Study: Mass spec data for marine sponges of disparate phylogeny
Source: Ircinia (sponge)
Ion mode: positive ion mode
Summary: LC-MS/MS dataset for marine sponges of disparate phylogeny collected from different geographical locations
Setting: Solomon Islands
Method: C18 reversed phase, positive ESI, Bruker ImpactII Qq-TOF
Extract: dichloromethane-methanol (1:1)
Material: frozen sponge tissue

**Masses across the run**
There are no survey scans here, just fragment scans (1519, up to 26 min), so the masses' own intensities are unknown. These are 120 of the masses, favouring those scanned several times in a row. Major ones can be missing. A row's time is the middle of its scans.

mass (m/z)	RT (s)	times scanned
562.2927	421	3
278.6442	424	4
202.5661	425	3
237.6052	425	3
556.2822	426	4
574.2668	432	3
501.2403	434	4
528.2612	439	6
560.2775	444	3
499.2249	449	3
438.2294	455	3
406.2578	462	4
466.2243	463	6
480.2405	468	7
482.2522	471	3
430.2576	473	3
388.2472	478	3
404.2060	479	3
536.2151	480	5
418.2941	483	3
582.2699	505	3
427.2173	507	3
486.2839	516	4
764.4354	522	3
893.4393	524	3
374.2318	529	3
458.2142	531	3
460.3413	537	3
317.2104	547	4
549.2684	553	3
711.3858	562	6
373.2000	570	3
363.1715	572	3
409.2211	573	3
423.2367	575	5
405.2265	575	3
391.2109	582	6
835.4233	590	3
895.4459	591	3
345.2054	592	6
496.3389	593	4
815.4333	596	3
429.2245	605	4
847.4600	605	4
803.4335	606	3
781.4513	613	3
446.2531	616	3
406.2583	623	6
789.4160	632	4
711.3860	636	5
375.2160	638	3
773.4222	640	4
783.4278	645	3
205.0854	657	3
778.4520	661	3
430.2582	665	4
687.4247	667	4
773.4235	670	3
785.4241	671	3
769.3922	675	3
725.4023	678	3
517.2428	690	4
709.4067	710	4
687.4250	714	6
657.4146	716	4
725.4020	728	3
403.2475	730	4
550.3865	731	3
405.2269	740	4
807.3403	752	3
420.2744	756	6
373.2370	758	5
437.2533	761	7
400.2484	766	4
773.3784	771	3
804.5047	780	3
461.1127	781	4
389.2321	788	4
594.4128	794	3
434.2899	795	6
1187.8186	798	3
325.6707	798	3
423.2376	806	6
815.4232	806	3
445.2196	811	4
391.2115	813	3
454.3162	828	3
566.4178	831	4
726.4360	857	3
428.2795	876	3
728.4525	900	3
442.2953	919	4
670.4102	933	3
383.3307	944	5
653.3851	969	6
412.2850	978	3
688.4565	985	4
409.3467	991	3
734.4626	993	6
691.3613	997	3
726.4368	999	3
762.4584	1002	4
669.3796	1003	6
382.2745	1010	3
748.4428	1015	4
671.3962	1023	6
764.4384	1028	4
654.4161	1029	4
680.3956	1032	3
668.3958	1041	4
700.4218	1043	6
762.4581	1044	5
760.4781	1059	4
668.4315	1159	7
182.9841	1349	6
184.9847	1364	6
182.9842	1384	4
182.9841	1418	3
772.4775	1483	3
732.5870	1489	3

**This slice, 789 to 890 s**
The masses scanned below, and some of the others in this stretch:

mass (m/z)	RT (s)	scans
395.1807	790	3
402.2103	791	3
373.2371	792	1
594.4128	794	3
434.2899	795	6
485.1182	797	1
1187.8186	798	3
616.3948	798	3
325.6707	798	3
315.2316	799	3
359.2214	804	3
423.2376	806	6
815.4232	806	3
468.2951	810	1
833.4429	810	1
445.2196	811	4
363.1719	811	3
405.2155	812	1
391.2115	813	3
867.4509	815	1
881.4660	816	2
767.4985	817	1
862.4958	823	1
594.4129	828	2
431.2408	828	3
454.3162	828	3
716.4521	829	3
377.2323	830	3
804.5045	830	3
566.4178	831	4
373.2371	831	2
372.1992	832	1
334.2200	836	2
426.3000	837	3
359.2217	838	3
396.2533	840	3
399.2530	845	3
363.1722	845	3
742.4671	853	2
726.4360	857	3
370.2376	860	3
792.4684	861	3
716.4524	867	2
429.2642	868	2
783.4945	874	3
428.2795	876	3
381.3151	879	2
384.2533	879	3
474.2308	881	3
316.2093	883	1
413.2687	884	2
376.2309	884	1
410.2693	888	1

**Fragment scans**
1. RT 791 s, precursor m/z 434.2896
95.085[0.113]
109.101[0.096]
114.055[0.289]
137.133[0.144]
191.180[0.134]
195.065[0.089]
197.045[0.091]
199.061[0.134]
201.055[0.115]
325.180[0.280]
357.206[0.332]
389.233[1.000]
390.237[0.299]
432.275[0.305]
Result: Losses from the precursor: C2H7N to 389.233. Tentative formulas, best first: C25H40NO5+, score 0.72. Assuming C25H40NO5+: assigned ions: 389.233 C23H33O5+, 357.206 C22H29O4+, 201.055 C12H9O3+, 199.061 C9H11O5+, 197.045 C9H9O5+, 195.065 C10H11O4+, 191.180 C14H23+, 114.055 C5H8NO2+, 109.101 C8H13+, 95.085 C7H11+. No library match.

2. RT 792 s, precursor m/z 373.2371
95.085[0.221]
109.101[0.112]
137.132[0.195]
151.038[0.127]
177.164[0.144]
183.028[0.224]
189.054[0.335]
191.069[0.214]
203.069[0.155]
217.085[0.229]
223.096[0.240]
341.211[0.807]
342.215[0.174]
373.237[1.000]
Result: Losses from the precursor: CH4O to 341.211. Tentative formulas, best first: C23H33O4+, score 0.61. Assuming C23H33O4+: fragments: 341.211 C22H29O3+, 223.096 C12H15O4+, 217.085 C13H13O3+, 203.069 C12H11O3+, 191.069 C11H11O3+, 189.054 C11H9O3+, 151.038 C8H7O3+, 109.101 C8H13+, 95.085 C7H11+. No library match.

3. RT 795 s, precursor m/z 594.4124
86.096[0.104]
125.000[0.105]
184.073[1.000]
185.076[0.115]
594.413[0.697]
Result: Likely formula C30H60NO8P ([M+H]+, ion C30H61NO8P+).
Peaks:
594.413: C30H61NO8P+ (precursor)
184.073: C5H15NO4P+
125.000: C2H6O4P+
86.096: C5H12N+

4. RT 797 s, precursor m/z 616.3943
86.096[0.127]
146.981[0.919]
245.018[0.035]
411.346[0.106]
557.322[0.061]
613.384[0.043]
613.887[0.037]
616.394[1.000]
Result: Comes out with scan 3, and the two masses fit one molecule, C30H60NO8P, as [M+H]+ there and [M+Na]+ here. That would make the ion C30H60NNaO8P+.
Peaks:
616.394: C30H60NNaO8P+ (precursor)
557.322: C27H51NaO8P+ loss of C3H9N
146.981: C2H5NaO4P+
86.096: C5H12N+

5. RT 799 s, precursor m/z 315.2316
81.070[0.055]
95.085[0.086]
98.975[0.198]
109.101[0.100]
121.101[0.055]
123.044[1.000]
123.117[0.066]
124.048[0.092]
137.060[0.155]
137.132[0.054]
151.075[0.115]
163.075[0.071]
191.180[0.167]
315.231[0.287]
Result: Likely formula C21H30O2 ([M+H]+, ion C21H31O2+).
Peaks:
315.231: C21H31O2+ (precursor)
191.180: C14H23+
163.075: C10H11O2+
151.075: C9H11O2+
137.060: C8H9O2+
123.117: C9H15+
123.044: C7H7O2+
121.101: C9H13+
109.101: C8H13+
95.085: C7H11+
81.070: C6H9+
Structure candidates for C21H30O2 [M+H]+, most likely first:
CC1=CCC2C(C)(C)CCCC2(C)C1Cc1cc(O)ccc1O (0.10)
CC1CCC2C(C)(C)CCCC23Oc2ccc(O)cc2CC13C (0.05)
CC1(C)CCCC2(C)C1CCC1(C)Oc3ccc(O)cc3CC12 (0.05)
CC1(C)CCCC2(C)C1CCC1(C)Oc3cccc(O)c3CC12 (0.04)
CC1CCC2=C(CCCC2(C)C)C1(C)Cc1cc(O)ccc1O (0.03)
none of these (0.73)

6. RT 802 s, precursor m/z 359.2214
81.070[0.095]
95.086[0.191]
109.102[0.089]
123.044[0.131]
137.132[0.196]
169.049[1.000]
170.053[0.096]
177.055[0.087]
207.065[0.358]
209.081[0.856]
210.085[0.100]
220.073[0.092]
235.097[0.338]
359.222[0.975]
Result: Likely formula C22H30O4 ([M+H]+, ion C22H31O4+).
Peaks:
359.222: C22H31O4+ (precursor)
235.097: C13H15O4+
209.081: C11H13O4+
207.065: C11H11O4+
177.055: C10H9O3+
169.049: C8H9O4+
123.044: C7H7O2+
109.102: C8H13+
95.086: C7H11+
81.070: C6H9+

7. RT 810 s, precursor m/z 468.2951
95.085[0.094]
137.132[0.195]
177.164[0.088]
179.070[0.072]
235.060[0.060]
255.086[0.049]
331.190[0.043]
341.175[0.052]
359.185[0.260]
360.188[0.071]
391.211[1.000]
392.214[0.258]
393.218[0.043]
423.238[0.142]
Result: Losses from the precursor: C2H7N to 423.238. Fragments with one fitting formula: 95.085 C7H11+. Formula: undetermined. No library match.

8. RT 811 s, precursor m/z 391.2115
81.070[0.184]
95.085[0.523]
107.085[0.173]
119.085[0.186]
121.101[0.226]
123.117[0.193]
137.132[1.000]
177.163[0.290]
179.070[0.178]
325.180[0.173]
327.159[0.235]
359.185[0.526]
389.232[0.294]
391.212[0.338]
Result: Likely formula C22H30O6 ([M+H]+, ion C22H31O6+).
Peaks:
391.212: C22H31O6+ (precursor)
359.185: C21H27O5+ loss of CH4O
327.159: C20H23O4+
325.180: C21H25O3+
179.070: C10H11O3+
123.117: C9H15+
121.101: C9H13+
119.085: C9H11+
107.085: C8H11+
95.085: C7H11+
81.070: C6H9+

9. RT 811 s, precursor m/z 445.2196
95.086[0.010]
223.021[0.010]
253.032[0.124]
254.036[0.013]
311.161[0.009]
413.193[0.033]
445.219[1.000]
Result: Likely formula C23H34O7 ([M+Na]+, ion C23H34NaO7+).
Peaks:
445.219: C23H34NaO7+ (precursor)
413.193: C22H30NaO6+ loss of CH4O
311.161: C18H24NaO3+
223.021: C8H8NaO6+
95.086: C7H11+

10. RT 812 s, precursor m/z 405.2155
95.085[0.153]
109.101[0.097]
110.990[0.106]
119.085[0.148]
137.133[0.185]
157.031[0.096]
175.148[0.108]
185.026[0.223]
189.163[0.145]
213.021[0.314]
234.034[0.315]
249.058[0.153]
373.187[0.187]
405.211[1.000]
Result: Fragments with one fitting formula: 119.085 C9H11+, 109.101 C8H13+, 95.085 C7H11+. Formula: undetermined. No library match.

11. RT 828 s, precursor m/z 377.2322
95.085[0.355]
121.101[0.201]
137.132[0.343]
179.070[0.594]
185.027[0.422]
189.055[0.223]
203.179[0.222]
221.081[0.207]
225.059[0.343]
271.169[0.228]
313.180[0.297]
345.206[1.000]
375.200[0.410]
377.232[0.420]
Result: Likely formula C22H32O5 ([M+H]+, ion C22H33O5+).
Peaks:
377.232: C22H33O5+ (precursor)
345.206: C21H29O4+ loss of CH4O
313.180: C20H25O3+
271.169: C18H23O2+
221.081: C12H13O4+
203.179: C15H23+
189.055: C11H9O3+
179.070: C10H11O3+
121.101: C9H13+
95.085: C7H11+

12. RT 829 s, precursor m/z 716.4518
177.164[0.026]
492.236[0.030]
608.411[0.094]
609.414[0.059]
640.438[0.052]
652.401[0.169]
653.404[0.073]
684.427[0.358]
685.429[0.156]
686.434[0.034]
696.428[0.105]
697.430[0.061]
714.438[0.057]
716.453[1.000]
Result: Losses from the precursor: CH4O to 684.427. Tentative formulas, best first: C44H62NO7+, score 0.11. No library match.

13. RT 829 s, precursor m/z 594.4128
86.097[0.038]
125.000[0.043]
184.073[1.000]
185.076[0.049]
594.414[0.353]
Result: Likely formula C30H60NO8P ([M+H]+, ion C30H61NO8P+).
Peaks:
594.414: C30H61NO8P+ (precursor)
184.073: C5H15NO4P+
125.000: C2H6O4P+

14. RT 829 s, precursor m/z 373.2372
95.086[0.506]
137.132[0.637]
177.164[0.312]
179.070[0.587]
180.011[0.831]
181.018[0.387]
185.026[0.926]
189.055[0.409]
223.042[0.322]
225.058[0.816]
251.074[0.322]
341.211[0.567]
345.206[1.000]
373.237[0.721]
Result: Likely formula C23H32O4 ([M+H]+, ion C23H33O4+).
Peaks:
373.237: C23H33O4+ (precursor)
345.206: C21H29O4+ loss of C2H4
341.211: C22H29O3+ loss of CH4O
189.055: C11H9O3+
179.070: C10H11O3+
95.086: C7H11+

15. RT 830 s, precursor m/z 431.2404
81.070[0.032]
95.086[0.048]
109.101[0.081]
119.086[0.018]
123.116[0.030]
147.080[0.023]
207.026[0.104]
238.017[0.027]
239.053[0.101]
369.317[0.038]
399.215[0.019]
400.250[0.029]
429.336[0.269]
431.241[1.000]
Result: Fragments with one fitting formula: 123.116 C9H15+, 119.086 C9H11+, 109.101 C8H13+, 95.086 C7H11+, 81.070 C6H9+. Formula: undetermined. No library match.

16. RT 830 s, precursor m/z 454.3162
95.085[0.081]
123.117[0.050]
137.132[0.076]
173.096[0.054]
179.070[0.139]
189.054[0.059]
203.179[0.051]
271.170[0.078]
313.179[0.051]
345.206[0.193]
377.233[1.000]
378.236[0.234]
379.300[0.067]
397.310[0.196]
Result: Best ion formula, uncertain: C25H44NO6+.
Peaks:
377.233: C22H33O5+
203.179: C15H23+
189.054: C11H9O3+
179.070: C10H11O3+
173.096: C12H13O+
123.117: C9H15+
95.085: C7H11+

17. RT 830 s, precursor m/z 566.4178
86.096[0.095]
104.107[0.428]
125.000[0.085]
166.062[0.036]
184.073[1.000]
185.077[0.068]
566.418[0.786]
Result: LPC 21:0, C29H60NO7P, [M+H]+; lysophosphatidylcholine by its class-specific fragments.
Peaks:
566.418: C29H61NO7P+ (precursor)
184.073: C5H15NO4P+
125.000: C2H6O4P+
104.107: C5H14NO+
86.096: C5H12N+

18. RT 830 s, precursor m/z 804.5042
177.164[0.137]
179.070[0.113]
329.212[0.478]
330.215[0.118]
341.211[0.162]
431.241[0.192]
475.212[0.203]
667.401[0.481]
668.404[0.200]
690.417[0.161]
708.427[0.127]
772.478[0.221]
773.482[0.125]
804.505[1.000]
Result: Losses from the precursor: CH4O to 772.478. Formula: undetermined. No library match.

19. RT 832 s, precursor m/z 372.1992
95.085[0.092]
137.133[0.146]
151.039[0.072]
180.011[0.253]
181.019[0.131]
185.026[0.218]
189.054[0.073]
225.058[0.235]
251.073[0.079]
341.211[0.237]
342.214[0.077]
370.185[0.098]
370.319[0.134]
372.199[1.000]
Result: Fragments with one fitting formula: 95.085 C7H11+. Formula: undetermined. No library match.

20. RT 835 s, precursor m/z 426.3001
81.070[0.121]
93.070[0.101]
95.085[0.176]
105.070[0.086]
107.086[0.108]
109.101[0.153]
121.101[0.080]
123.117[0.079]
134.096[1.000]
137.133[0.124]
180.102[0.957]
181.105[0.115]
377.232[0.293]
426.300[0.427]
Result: Likely formula C27H39NO3 ([M+H]+, ion C27H40NO3+).
Peaks:
426.300: C27H40NO3+ (precursor)
180.102: C10H14NO2+
134.096: C9H12N+
123.117: C9H15+
121.101: C9H13+
109.101: C8H13+
107.086: C8H11+
105.070: C8H9+
95.085: C7H11+
93.070: C7H9+
81.070: C6H9+
Structure candidates for C27H39NO3 [M+H]+, most likely first:
Spongidepsin, C#CCCCC1CC(C)CCC(C)CC(C)C(=O)N(C)C(Cc2ccccc2)C(=O)O1 (0.44)
none of these (0.56)

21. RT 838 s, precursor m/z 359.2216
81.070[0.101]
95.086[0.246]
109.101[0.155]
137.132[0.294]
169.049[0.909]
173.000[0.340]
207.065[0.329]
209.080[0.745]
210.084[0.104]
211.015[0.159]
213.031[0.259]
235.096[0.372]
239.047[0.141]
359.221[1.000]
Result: Likely formula C22H30O4 ([M+H]+, ion C22H31O4+).
Peaks:
359.221: C22H31O4+ (precursor)
235.096: C13H15O4+
209.080: C11H13O4+
207.065: C11H11O4+
169.049: C8H9O4+
109.101: C8H13+
95.086: C7H11+
81.070: C6H9+

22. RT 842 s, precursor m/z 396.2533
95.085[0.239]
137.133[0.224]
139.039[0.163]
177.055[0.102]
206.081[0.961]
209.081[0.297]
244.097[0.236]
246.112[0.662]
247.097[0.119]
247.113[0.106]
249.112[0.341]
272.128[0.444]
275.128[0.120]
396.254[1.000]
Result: Likely formula C25H33NO3 ([M+H]+, ion C25H34NO3+).
Peaks:
396.254: C25H34NO3+ (precursor)
272.128: C16H18NO3+
246.112: C14H16NO3+
244.097: C14H14NO3+
206.081: C11H12NO3+
177.055: C10H9O3+
139.039: C7H7O3+
95.085: C7H11+

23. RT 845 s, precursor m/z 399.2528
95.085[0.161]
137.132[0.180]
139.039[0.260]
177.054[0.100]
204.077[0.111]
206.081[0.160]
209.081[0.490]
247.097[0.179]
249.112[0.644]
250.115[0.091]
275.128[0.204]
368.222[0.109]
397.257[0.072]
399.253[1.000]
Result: Best ion formula, uncertain: C25H35O4+.
Peaks:
399.253: C25H35O4+ (precursor)
275.128: C16H19O4+
249.112: C14H17O4+
247.097: C14H15O4+
209.081: C11H13O4+
177.054: C10H9O3+
139.039: C7H7O3+
95.085: C7H11+

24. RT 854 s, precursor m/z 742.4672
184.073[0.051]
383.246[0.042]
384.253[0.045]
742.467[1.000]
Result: Best ion formula, uncertain: C39H69NO10P+.
Peaks:
742.467: C39H69NO10P+ (precursor)
184.073: C5H15NO4P+

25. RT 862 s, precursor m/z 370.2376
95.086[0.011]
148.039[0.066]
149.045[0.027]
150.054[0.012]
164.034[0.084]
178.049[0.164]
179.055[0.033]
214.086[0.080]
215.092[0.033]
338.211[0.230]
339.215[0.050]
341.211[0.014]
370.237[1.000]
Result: Likely formula C23H31NO3 ([M+H]+, ion C23H32NO3+).
Peaks:
370.237: C23H32NO3+ (precursor)
341.211: C22H29O3+ loss of CH3N
338.211: C22H28NO2+ loss of CH4O
214.086: C13H12NO2+
178.049: C9H8NO3+
164.034: C8H6NO3+
150.054: C8H8NO2+
148.039: C8H6NO2+
95.086: C7H11+

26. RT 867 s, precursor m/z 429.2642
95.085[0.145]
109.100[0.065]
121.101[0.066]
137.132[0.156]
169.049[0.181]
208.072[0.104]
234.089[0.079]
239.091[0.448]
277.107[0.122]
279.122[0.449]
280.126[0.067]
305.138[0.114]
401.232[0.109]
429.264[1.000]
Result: Losses from the precursor: C2H4 to 401.232. Tentative formulas, best first: C26H37O5+, score 0.63. Assuming C26H37O5+: fragments: 401.232 C24H33O5+, 305.138 C17H21O5+, 279.122 C15H19O5+, 277.107 C15H17O5+, 239.091 C12H15O5+, 169.049 C8H9O4+, 121.101 C9H13+, 109.100 C8H13+, 95.085 C7H11+. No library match.

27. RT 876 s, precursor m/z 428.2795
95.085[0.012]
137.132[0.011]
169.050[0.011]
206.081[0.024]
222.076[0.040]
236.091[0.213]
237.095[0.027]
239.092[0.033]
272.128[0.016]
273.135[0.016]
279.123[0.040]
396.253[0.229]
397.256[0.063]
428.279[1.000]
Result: Losses from the precursor: CH4O to 396.253. Fragments with one fitting formula: 95.085 C7H11+. Tentative formulas, best first: C26H38NO4+, score 0.20. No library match.

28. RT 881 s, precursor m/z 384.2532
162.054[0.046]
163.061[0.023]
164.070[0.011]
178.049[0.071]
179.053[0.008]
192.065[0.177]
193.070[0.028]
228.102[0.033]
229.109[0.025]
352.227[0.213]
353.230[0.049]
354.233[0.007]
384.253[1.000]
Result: Likely formula C24H33NO3 ([M+H]+, ion C24H34NO3+).
Peaks:
384.253: C24H34NO3+ (precursor)
352.227: C23H30NO2+ loss of CH4O
228.102: C14H14NO2+
192.065: C10H10NO3+
178.049: C9H8NO3+
164.070: C9H10NO2+
162.054: C9H8NO2+

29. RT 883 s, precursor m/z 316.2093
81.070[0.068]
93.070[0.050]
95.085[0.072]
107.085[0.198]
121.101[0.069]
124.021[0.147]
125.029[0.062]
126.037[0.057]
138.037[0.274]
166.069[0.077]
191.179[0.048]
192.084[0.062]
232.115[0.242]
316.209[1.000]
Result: Best ion formula, uncertain: C20H30NS+.
Peaks:
316.209: C20H30NS+ (precursor)
232.115: C14H18NS+ loss of C6H12
192.084: C11H14NS+
191.179: C14H23+
166.069: C9H12NS+
138.037: C7H8NS+
126.037: C6H8NS+
124.021: C6H6NS+
121.101: C9H13+
107.085: C8H11+
95.085: C7H11+
93.070: C7H9+
81.070: C6H9+

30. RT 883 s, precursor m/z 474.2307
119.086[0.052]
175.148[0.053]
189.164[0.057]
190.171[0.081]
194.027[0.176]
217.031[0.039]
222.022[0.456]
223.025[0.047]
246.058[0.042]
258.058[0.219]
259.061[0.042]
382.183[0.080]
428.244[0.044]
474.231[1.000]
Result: Fragments with one fitting formula: 119.086 C9H11+. Tentative formulas, best first: C26H36NO5S+, score 0.34; C20H37NNaO10+, score 0.13. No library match.

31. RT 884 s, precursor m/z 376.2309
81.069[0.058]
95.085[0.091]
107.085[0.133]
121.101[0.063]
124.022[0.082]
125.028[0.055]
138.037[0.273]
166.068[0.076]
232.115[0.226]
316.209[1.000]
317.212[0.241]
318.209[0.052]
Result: Likely formula C22H33NO2S ([M+H]+, ion C22H34NO2S+).
Peaks:
316.209: C20H30NS+ loss of C2H4O2
232.115: C14H18NS+
166.068: C9H12NS+
138.037: C7H8NS+
124.022: C6H6NS+
121.101: C9H13+
107.085: C8H11+
95.085: C7H11+
81.069: C6H9+

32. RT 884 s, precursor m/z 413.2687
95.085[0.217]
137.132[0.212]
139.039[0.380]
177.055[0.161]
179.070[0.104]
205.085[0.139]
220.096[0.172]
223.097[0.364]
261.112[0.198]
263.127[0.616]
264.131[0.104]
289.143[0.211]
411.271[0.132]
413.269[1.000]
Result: Best ion formula, uncertain: C26H37O4+.
Peaks:
413.269: C26H37O4+ (precursor)
289.143: C17H21O4+
263.127: C15H19O4+
261.112: C15H17O4+
223.097: C12H15O4+
205.085: C12H13O3+
179.070: C10H11O3+
177.055: C10H9O3+
139.039: C7H7O3+
95.085: C7H11+

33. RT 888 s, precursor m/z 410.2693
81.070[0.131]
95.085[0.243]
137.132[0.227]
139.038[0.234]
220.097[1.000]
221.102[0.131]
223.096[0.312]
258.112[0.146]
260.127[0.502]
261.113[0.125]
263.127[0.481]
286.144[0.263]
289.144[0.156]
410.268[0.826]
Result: Fragments with one fitting formula: 95.085 C7H11+, 81.070 C6H9+. Formula: undetermined. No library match.

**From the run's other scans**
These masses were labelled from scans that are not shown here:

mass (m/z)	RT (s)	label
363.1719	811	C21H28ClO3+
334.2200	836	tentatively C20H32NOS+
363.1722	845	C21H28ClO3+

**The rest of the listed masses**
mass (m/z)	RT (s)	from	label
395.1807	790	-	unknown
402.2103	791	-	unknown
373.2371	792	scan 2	unknown
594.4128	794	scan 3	probably C30H60NO8P [M+H]+
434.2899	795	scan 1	unknown
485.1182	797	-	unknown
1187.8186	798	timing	probably [2M+H]+ of the molecule that gives 594.4128 (C30H60NO8P)
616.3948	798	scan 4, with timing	probably [M+Na]+ of the molecule that gives 594.4128 (C30H60NO8P)
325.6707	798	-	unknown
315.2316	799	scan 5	probably C21H30O2 [M+H]+
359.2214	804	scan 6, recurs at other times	probably C22H30O4 [M+H]+ (perhaps background, or a peak's tail)
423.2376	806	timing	probably [M+H]+ of the molecule that gives 445.2196 (C23H34O7)
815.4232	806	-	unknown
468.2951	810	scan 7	unknown
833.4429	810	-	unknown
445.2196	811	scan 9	probably C23H34O7 [M+Na]+
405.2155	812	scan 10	unknown
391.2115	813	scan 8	probably C22H30O6 [M+H]+
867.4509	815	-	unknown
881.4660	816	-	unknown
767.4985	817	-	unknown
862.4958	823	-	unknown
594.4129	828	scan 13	probably C30H60NO8P [M+H]+
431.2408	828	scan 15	unknown
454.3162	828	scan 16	tentatively C25H44NO6+
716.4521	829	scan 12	unknown
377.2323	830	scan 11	probably C22H32O5 [M+H]+
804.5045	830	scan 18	unknown
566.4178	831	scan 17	LPC 21:0, C29H60NO7P [M+H]+
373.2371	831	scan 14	probably C23H32O4 [M+H]+
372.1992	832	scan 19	unknown
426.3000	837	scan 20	probably C27H39NO3 [M+H]+
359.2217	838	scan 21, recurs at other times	probably C22H30O4 [M+H]+ (perhaps background, or a peak's tail)
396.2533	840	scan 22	probably C25H33NO3 [M+H]+
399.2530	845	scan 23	tentatively C25H35O4+
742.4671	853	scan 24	tentatively C39H69NO10P+
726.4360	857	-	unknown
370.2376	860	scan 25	probably C23H31NO3 [M+H]+
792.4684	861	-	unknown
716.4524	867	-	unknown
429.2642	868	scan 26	unknown
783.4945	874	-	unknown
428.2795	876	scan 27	unknown
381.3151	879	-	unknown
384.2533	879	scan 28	probably C24H33NO3 [M+H]+
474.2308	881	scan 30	unknown
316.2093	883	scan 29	tentatively C20H30NS+
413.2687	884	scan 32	tentatively C26H37O4+
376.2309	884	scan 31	probably C22H33NO2S [M+H]+
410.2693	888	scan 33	unknown

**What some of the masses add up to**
- At 794 s, 3 masses probably come from one molecule, C30H60NO8P: 594.4128 [M+H]+, 616.3948 [M+Na]+ and 1187.8186 [2M+H]+.
- At 811 s, 2 masses probably come from one molecule, C23H34O7: 445.2196 [M+Na]+ and 423.2376 [M+H]+.